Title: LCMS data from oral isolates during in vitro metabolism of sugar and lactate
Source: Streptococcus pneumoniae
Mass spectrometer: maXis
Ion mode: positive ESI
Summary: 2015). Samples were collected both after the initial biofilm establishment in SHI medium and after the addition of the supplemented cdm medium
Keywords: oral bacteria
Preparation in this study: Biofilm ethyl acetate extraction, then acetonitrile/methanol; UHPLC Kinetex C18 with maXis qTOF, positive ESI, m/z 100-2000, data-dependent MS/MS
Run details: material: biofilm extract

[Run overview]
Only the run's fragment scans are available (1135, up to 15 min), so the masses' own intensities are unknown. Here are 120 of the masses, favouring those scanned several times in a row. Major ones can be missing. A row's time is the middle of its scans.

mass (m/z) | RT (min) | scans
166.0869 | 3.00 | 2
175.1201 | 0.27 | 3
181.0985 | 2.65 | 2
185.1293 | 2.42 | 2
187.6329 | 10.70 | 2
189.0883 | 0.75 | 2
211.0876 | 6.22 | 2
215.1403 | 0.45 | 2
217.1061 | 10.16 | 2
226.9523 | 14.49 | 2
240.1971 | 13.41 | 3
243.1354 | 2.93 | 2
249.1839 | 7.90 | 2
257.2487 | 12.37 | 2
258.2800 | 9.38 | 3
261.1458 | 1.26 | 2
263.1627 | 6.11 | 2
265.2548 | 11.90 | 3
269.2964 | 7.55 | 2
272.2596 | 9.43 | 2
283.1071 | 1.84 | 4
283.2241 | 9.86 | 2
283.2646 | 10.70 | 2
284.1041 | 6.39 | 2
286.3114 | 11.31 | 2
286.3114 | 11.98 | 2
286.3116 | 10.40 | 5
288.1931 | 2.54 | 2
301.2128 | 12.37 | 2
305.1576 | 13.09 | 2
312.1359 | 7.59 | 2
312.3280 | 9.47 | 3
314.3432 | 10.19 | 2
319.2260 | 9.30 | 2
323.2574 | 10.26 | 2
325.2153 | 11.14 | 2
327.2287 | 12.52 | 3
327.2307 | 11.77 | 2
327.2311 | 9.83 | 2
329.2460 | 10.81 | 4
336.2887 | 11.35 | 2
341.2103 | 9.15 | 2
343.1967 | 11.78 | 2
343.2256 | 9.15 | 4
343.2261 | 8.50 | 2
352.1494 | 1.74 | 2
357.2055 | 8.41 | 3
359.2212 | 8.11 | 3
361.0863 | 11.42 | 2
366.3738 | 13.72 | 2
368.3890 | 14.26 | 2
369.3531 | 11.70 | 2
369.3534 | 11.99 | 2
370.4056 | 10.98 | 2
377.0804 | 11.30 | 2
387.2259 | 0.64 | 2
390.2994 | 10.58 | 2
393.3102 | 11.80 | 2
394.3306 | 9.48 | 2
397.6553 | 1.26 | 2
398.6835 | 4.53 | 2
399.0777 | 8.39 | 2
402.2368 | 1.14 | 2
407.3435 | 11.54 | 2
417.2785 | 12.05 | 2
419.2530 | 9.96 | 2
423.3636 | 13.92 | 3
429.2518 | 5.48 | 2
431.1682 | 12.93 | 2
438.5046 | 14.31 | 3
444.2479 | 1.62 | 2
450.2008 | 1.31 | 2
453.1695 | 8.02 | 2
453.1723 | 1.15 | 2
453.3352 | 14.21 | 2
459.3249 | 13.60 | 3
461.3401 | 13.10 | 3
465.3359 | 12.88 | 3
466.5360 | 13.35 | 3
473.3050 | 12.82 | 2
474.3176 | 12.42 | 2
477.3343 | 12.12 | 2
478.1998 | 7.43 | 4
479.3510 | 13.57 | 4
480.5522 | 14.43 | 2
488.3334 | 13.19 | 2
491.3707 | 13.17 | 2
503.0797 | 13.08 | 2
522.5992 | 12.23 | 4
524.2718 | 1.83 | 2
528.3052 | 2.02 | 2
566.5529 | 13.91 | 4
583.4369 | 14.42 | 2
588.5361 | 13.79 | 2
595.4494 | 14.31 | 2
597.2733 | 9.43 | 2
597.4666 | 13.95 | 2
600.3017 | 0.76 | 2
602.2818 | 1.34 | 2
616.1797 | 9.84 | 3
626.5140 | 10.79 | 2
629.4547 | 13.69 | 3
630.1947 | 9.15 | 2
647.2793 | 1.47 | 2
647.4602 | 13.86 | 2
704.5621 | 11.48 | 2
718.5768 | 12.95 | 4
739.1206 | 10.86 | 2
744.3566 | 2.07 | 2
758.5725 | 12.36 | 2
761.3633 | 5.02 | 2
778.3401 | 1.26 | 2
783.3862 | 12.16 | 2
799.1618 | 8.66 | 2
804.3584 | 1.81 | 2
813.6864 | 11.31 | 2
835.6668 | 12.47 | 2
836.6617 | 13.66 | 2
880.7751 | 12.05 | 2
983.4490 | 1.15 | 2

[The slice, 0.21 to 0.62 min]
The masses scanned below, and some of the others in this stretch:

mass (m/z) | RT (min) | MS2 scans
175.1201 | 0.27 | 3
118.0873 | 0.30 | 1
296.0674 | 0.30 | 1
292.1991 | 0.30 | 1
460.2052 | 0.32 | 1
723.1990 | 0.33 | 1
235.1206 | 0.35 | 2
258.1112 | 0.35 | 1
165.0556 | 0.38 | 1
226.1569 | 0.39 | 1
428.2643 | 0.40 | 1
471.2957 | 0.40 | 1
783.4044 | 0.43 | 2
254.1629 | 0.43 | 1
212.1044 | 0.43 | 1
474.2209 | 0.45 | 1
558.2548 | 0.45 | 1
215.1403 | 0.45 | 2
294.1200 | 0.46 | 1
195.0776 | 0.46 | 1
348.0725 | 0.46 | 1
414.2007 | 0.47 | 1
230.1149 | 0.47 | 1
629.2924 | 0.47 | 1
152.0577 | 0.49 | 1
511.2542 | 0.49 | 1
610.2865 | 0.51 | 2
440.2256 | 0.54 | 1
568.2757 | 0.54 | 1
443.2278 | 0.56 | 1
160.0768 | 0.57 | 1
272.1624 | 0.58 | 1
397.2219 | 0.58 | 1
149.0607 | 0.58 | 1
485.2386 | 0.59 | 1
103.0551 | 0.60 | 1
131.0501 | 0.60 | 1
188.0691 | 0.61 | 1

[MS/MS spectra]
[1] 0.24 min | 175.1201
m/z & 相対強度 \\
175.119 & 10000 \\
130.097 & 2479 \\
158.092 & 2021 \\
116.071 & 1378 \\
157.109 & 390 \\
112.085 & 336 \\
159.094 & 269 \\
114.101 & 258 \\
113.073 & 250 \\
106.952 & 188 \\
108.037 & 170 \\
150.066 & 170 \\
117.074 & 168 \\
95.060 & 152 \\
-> The ion is C6H15N4O2+. (p = 1.00). Class: Carboxylic acids and derivatives.
Peaks:
m/z 95.060 C5H7N2+
m/z 112.085 C5H10N3+ (loss of CH5NO2)
m/z 114.101 C5H12N3+ (loss of CH3NO2)
m/z 116.071 C5H10NO2+ (loss of CH5N3)
m/z 130.097 C5H12N3O+ (loss of CH3NO)
m/z 157.109 C6H13N4O+ (loss of H2O)
m/z 158.092 C6H12N3O2+ (loss of NH3)
m/z 175.119 precursor

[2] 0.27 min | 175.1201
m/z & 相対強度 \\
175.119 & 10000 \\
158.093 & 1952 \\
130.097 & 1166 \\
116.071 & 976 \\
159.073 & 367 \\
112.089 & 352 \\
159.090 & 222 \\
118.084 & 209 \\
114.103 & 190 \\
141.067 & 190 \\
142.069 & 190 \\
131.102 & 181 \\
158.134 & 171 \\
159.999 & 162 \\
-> [M+H]+ of C6H14N4O2, probably Arginine, NC(N)=NCCCC(N)C(=O)O. (p = 0.79). Class: Carboxylic acids and derivatives. A better scan would help confirm this.
Structure candidates for C6H14N4O2 [M+H]+, most likely first:
Arginine, NC(N)=NCCCC(N)C(=O)O (0.79)
other (0.21)
Peaks:
m/z 114.103 C5H12N3+ (loss of CH3NO2)
m/z 116.071 C5H10NO2+ (loss of CH5N3)
m/z 130.097 C5H12N3O+ (loss of CH3NO)
m/z 158.093 C6H12N3O2+ (loss of NH3)
m/z 175.119 precursor

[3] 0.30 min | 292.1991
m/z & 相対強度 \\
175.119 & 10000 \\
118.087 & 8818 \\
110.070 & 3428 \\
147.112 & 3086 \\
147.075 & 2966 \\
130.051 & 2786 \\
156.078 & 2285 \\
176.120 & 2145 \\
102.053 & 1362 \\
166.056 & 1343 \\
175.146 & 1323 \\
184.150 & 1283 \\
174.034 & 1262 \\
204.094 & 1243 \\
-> Low-mass fragments fit 118.087 C5H12NO2+, 102.053 C4H8NO2+. No confident formula. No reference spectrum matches.

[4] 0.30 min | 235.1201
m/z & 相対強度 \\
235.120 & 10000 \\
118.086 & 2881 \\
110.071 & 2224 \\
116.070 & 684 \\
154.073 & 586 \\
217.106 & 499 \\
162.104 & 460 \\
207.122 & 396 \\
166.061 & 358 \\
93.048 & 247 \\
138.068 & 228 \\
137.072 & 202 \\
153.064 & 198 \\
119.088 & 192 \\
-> [M+H]+ of C11H14N4O2; best candidate, uncertain: Cyclo(his-pro), O=C1C(Cc2cnc[nH]2)N=C(O)C2CCCN12. (p = 0.56).
Structure candidates for C11H14N4O2 [M+H]+, most likely first:
Cyclo(his-pro), O=C1C(Cc2cnc[nH]2)N=C(O)C2CCCN12 (0.56)
other (0.44)
Peaks:
m/z 110.071 C5H8N3+
m/z 116.070 C5H10NO2+
m/z 118.086 C5H12NO2+
m/z 137.072 C7H9N2O+ (loss of C4H6N2O)
m/z 153.064 C7H9N2O2+ (loss of C4H6N2)
m/z 166.061 C7H8N3O2+ (loss of C4H7N)
m/z 207.122 C10H15N4O+ (loss of CO)
m/z 217.106 C11H13N4O+ (loss of H2O)
m/z 235.120 precursor

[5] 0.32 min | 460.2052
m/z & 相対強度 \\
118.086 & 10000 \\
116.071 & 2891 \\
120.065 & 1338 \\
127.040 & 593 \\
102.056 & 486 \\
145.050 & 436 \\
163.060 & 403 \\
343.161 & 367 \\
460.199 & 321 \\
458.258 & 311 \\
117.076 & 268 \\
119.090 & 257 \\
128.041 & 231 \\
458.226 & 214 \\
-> Low-mass fragments fit 120.065 C4H10NO3+, 118.086 C5H12NO2+, 116.071 C5H10NO2+. No confident formula. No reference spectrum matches.

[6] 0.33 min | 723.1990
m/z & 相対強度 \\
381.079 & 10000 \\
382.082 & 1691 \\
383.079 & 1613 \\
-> Ranked ion formulas (unconfirmed): C29H39O21+, score 0.40; C36H35O16+, score 0.09. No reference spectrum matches.

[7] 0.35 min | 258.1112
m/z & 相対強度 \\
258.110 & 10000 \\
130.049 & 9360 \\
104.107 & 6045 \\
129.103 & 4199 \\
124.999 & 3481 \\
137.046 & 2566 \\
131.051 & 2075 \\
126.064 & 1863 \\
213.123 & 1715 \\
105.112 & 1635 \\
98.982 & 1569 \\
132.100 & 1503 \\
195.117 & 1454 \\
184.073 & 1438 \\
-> Ion formula probably C8H21NO6P+. A better scan would help confirm this.

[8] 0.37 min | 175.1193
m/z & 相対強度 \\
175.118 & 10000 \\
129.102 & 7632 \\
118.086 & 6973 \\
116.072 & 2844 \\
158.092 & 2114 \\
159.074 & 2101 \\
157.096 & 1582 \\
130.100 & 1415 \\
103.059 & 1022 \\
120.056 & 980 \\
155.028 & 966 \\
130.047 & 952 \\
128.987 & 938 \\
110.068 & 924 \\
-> The ion is C6H15N4O2+. A better scan would help confirm this.

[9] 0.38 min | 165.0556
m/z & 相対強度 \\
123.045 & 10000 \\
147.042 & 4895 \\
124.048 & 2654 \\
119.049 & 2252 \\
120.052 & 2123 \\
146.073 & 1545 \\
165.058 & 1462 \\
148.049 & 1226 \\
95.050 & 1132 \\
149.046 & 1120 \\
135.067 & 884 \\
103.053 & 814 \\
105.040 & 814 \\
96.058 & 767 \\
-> The ion is C9H9O3+. (p = 0.99).
Peaks:
m/z 95.050 C6H7O+ (loss of C3H2O2)
m/z 103.053 C8H7+ (loss of CH2O3)
m/z 119.049 C8H7O+ (loss of CH2O2)
m/z 123.045 C7H7O2+ (loss of C2H2O)
m/z 147.042 C9H7O2+ (loss of H2O)

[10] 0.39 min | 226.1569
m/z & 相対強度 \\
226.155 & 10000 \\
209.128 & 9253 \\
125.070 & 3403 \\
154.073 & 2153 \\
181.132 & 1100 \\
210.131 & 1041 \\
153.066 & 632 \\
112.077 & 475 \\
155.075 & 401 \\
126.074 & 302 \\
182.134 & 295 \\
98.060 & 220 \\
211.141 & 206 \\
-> Likely formula C11H19N3O2 ([M+H]+, ion C11H20N3O2+). (p = 0.90). Class: Carboxylic acids and derivatives.
Structure candidates for C11H19N3O2 [M+H]+, most likely first:
NCCCCC1NC(=O)C2CCCN2C1=O (0.39)
other (0.61)
Peaks:
m/z 112.077 C6H10NO+
m/z 125.070 C6H9N2O+
m/z 153.066 C7H9N2O2+ (loss of C4H11N)
m/z 181.132 C10H17N2O+ (loss of CH3NO)
m/z 209.128 C11H17N2O2+ (loss of NH3)
m/z 226.155 precursor

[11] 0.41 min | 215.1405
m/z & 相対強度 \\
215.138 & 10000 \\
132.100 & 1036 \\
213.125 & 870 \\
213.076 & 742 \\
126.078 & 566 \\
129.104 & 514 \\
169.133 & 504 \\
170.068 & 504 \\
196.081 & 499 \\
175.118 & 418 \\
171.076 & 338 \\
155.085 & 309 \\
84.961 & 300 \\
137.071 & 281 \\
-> Neutral losses: CH2O2 to 169.133. No confident formula. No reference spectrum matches.

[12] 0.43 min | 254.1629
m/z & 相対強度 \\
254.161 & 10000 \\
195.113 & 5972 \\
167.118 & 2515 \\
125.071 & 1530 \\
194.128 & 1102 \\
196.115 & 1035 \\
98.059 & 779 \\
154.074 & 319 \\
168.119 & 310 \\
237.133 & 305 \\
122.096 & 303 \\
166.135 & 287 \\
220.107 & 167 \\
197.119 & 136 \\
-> Tentatively Verpacamide A, NC(N)=NCCCC1NC(=O)C2CCCN2C1=O or a related isomer (C11H19N5O2, [M+H]+). (p = 0.57). Class: Carboxylic acids and derivatives.
Peaks:
m/z 98.059 C5H8NO+
m/z 122.096 C8H12N+
m/z 125.071 C6H9N2O+
m/z 166.135 C9H16N3+ (loss of C2H4N2O2)
m/z 167.118 C9H15N2O+ (loss of C2H5N3O)
m/z 194.128 C10H16N3O+ (loss of CH4N2O)
m/z 195.113 C10H15N2O2+ (loss of CH5N3)
m/z 237.133 C11H17N4O2+ (loss of NH3)
m/z 254.161 precursor

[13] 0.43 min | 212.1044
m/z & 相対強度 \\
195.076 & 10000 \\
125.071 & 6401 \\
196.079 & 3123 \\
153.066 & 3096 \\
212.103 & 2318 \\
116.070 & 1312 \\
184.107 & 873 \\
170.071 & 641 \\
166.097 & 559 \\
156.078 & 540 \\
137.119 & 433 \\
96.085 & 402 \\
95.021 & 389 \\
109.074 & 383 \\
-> Likely formula C9H13N3O3 ([M+H]+, ion C9H14N3O3+). (p = 0.87).
Structure candidates for C9H13N3O3 [M+H]+, most likely first:
NC(=O)CC1NC(=O)C2CCCN2C1=O (in silico) (0.21)
other (0.79)
Peaks:
m/z 116.070 C5H10NO2+ (loss of C4H4N2O)
m/z 125.071 C6H9N2O+ (loss of C3H5NO2)
m/z 153.066 C7H9N2O2+ (loss of C2H5NO)
m/z 166.097 C8H12N3O+ (loss of CH2O2)
m/z 184.107 C8H14N3O2+ (loss of CO)
m/z 195.076 C9H11N2O3+ (loss of NH3)
m/z 212.103 precursor

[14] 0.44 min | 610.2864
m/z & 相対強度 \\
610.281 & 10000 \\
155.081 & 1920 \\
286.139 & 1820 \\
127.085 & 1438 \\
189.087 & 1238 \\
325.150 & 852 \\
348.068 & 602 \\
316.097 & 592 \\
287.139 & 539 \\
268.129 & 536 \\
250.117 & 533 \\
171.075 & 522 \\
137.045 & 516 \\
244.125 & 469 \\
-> Ion formula probably C26H40N7O10+. (p = 0.57).
Structure candidates for C26H39N7O10 [M+H]+, most likely first:
NCC(=O)N1CCCC1C(=O)N1CC(O)CC1C(=O)NCC(=O)N1CCCC1C(=O)N1CC(O)CC1C(=O)NCC(=O)O (0.29)
other (0.71)
Peaks:
m/z 155.081 C7H11N2O2+
m/z 244.125 C5H18N5O6+
m/z 287.139 C16H19N2O3+
m/z 610.281 precursor

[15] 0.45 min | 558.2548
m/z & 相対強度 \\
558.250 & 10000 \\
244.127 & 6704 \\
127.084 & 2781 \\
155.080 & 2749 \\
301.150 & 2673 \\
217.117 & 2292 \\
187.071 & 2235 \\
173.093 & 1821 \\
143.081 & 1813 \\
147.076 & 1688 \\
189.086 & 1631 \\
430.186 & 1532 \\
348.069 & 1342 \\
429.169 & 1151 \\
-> No confident formula. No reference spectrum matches.

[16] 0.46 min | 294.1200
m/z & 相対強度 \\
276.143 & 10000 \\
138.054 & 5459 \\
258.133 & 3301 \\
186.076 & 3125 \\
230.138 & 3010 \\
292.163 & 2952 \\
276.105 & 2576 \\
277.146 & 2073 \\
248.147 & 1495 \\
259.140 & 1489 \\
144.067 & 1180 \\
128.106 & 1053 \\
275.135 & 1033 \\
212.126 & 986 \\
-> Likely formula C11H19NO8 ([M+H]+, ion C11H20NO8+). Some main peaks are unassigned, so the spectrum may be mixed.

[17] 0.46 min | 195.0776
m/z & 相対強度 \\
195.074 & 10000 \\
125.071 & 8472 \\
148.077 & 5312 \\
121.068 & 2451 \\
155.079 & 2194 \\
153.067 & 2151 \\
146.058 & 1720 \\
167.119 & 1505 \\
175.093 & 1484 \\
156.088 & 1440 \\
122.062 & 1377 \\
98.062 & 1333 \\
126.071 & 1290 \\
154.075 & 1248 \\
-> Appears at about the same time as scan 13, and the two masses fit one molecule, C9H13N3O3, as [M+H]+ there and [M+H-NH3]+ here. So this ion is probably C9H11N2O3+.

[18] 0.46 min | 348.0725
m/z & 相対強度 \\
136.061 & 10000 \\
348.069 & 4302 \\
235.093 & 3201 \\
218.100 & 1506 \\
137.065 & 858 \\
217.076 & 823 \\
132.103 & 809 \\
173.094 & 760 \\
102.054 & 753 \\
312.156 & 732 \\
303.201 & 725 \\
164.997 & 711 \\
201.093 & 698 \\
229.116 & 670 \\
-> Likely formula C10H14N5O7P ([M+H]+, ion C10H15N5O7P+). (p = 0.79).
Peaks:
m/z 102.054 C4H8NO2+
m/z 348.069 precursor

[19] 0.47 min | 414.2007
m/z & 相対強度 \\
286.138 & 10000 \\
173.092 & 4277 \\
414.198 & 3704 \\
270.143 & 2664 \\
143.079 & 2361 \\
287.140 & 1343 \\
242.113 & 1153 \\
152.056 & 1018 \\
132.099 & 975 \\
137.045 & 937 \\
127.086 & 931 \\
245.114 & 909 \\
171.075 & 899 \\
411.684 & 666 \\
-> No confident formula. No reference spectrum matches.

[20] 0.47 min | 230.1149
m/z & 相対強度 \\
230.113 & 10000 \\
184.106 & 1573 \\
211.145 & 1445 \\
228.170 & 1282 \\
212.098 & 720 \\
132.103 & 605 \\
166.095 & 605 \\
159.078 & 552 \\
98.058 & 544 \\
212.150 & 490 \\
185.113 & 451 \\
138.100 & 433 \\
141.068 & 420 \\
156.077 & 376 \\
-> Ion formula probably C9H16N3O4+. The call may need more than this one scan.

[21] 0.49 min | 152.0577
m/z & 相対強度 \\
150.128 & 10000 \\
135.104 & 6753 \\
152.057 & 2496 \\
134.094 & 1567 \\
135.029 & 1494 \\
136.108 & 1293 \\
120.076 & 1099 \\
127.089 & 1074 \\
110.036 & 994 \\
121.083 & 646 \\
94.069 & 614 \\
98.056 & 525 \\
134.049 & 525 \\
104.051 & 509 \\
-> The ion is C5H6N5O+. A better scan would help confirm this. Some main peaks are unassigned, so the spectrum may be mixed.

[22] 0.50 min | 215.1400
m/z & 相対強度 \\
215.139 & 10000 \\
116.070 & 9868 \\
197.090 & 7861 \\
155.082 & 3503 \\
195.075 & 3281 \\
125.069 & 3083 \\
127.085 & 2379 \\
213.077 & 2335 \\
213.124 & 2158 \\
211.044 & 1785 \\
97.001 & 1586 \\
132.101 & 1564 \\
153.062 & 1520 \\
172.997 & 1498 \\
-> Ion formula probably C10H19N2O3+. Some main peaks are unassigned, so the spectrum may be mixed.

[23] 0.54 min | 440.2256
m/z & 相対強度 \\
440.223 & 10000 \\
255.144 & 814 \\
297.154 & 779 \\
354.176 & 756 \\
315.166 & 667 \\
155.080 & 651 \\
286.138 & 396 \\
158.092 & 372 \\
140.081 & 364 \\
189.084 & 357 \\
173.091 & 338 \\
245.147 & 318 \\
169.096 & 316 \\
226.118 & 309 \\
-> No confident formula. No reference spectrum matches.

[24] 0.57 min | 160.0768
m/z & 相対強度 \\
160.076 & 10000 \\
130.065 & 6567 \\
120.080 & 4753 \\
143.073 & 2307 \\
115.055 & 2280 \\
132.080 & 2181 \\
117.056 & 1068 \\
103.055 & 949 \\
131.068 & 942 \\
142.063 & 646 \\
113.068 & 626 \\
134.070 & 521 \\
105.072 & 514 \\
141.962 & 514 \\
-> [M+H]+ of C10H9NO; best candidate, uncertain: quinolin-4-ylmethanol, OCc1ccnc2ccccc12. (p = 0.56). Class: Quinolines and derivatives.
Structure candidates for C10H9NO [M+H]+, most likely first:
quinolin-4-ylmethanol, OCc1ccnc2ccccc12 (0.56)
other (0.44)
Peaks:
m/z 103.055 C8H7+ (loss of C2H3NO)
m/z 115.055 C9H7+ (loss of CH3NO)
m/z 130.065 C9H8N+ (loss of CH2O)
m/z 132.080 C9H10N+ (loss of CO)
m/z 142.063 C10H8N+ (loss of H2O)
m/z 160.076 precursor

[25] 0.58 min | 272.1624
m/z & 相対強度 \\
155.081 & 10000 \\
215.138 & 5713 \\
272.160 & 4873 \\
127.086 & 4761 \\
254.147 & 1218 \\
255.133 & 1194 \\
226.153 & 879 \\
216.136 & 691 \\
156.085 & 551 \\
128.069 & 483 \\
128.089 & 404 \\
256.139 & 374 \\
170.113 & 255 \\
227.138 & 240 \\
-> Ion formula probably C12H22N3O4+. (p = 0.80).
Peaks:
m/z 127.086 C6H11N2O+
m/z 128.069 C6H10NO2+
m/z 155.081 C7H11N2O2+
m/z 215.138 C10H19N2O3+ (loss of C2H3NO)
m/z 226.153 C11H20N3O2+ (loss of CH2O2)
m/z 254.147 C12H20N3O3+ (loss of H2O)
m/z 255.133 C12H19N2O4+ (loss of NH3)
m/z 272.160 precursor

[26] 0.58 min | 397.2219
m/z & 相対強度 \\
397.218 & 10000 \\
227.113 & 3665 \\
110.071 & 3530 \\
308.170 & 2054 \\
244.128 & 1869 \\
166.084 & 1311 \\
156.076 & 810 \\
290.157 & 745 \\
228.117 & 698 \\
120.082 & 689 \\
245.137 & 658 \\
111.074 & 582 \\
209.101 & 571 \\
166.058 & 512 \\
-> No confident formula. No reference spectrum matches.

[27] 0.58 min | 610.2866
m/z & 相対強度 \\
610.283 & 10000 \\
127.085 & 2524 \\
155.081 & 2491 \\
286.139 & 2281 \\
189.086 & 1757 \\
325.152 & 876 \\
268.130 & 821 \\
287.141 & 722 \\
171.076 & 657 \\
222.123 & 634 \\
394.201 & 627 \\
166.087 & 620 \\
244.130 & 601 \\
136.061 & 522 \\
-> Ion formula probably C26H40N7O10+. (p = 0.57).
Structure candidates for C26H39N7O10 [M+H]+, most likely first:
NCC(=O)N1CCCC1C(=O)N1CC(O)CC1C(=O)NCC(=O)N1CCCC1C(=O)N1CC(O)CC1C(=O)NCC(=O)O (0.37)
other (0.63)
Peaks:
m/z 127.085 C6H11N2O+
m/z 155.081 C7H11N2O2+
m/z 166.087 C9H12NO2+
m/z 171.076 C7H11N2O3+
m/z 222.123 C11H16N3O2+
m/z 610.283 precursor

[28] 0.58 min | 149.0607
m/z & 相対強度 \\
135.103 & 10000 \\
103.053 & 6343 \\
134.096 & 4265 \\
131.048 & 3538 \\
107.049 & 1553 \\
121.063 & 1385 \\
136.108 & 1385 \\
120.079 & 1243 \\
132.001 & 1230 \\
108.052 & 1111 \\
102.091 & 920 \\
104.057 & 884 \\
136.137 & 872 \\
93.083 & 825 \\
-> Neutral losses: H2O to 131.048, C2H2O to 107.049, CH2O2 to 103.053. No confident formula. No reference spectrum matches.

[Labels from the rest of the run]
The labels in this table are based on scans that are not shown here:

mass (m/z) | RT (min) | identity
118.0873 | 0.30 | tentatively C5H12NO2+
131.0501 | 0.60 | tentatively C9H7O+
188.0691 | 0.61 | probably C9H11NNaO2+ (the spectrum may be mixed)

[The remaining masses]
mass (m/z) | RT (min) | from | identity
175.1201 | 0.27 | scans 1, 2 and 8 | likely Arginine, C6H14N4O2 [M+H]+
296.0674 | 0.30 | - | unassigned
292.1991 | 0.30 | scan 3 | unassigned
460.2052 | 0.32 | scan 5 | unassigned
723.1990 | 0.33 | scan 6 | unassigned
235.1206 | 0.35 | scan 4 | tentatively Cyclo(his-pro), C11H14N4O2 [M+H]+
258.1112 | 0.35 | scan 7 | tentatively C8H21NO6P+
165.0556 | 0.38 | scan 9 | C9H9O3+
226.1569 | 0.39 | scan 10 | probably C11H19N3O2 [M+H]+
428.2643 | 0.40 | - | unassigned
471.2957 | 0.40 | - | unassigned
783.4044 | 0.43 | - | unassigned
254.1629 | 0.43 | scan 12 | tentatively Verpacamide A or an isomer, C11H19N5O2 [M+H]+
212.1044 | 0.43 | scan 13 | probably C9H13N3O3 [M+H]+
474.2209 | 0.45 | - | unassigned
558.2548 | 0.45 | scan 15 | unassigned
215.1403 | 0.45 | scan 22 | tentatively C10H19N2O3+ (the spectrum may be mixed)
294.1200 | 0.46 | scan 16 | probably C11H19NO8 [M+H]+ (the spectrum may be mixed)
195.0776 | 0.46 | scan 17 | tentatively C9H11N2O3+
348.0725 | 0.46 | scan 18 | probably C10H14N5O7P [M+H]+
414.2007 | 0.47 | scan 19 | unassigned
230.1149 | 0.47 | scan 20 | tentatively C9H16N3O4+
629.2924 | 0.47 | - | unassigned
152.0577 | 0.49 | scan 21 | probably C5H6N5O+ (the spectrum may be mixed)
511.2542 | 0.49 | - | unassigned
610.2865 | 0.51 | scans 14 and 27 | tentatively C26H40N7O10+
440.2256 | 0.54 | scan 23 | unassigned
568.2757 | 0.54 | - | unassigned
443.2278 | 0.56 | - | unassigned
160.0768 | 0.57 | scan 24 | tentatively quinolin-4-ylmethanol, C10H9NO [M+H]+
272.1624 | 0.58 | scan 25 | tentatively C12H22N3O4+
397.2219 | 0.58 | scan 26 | unassigned
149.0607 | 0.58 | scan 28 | unassigned
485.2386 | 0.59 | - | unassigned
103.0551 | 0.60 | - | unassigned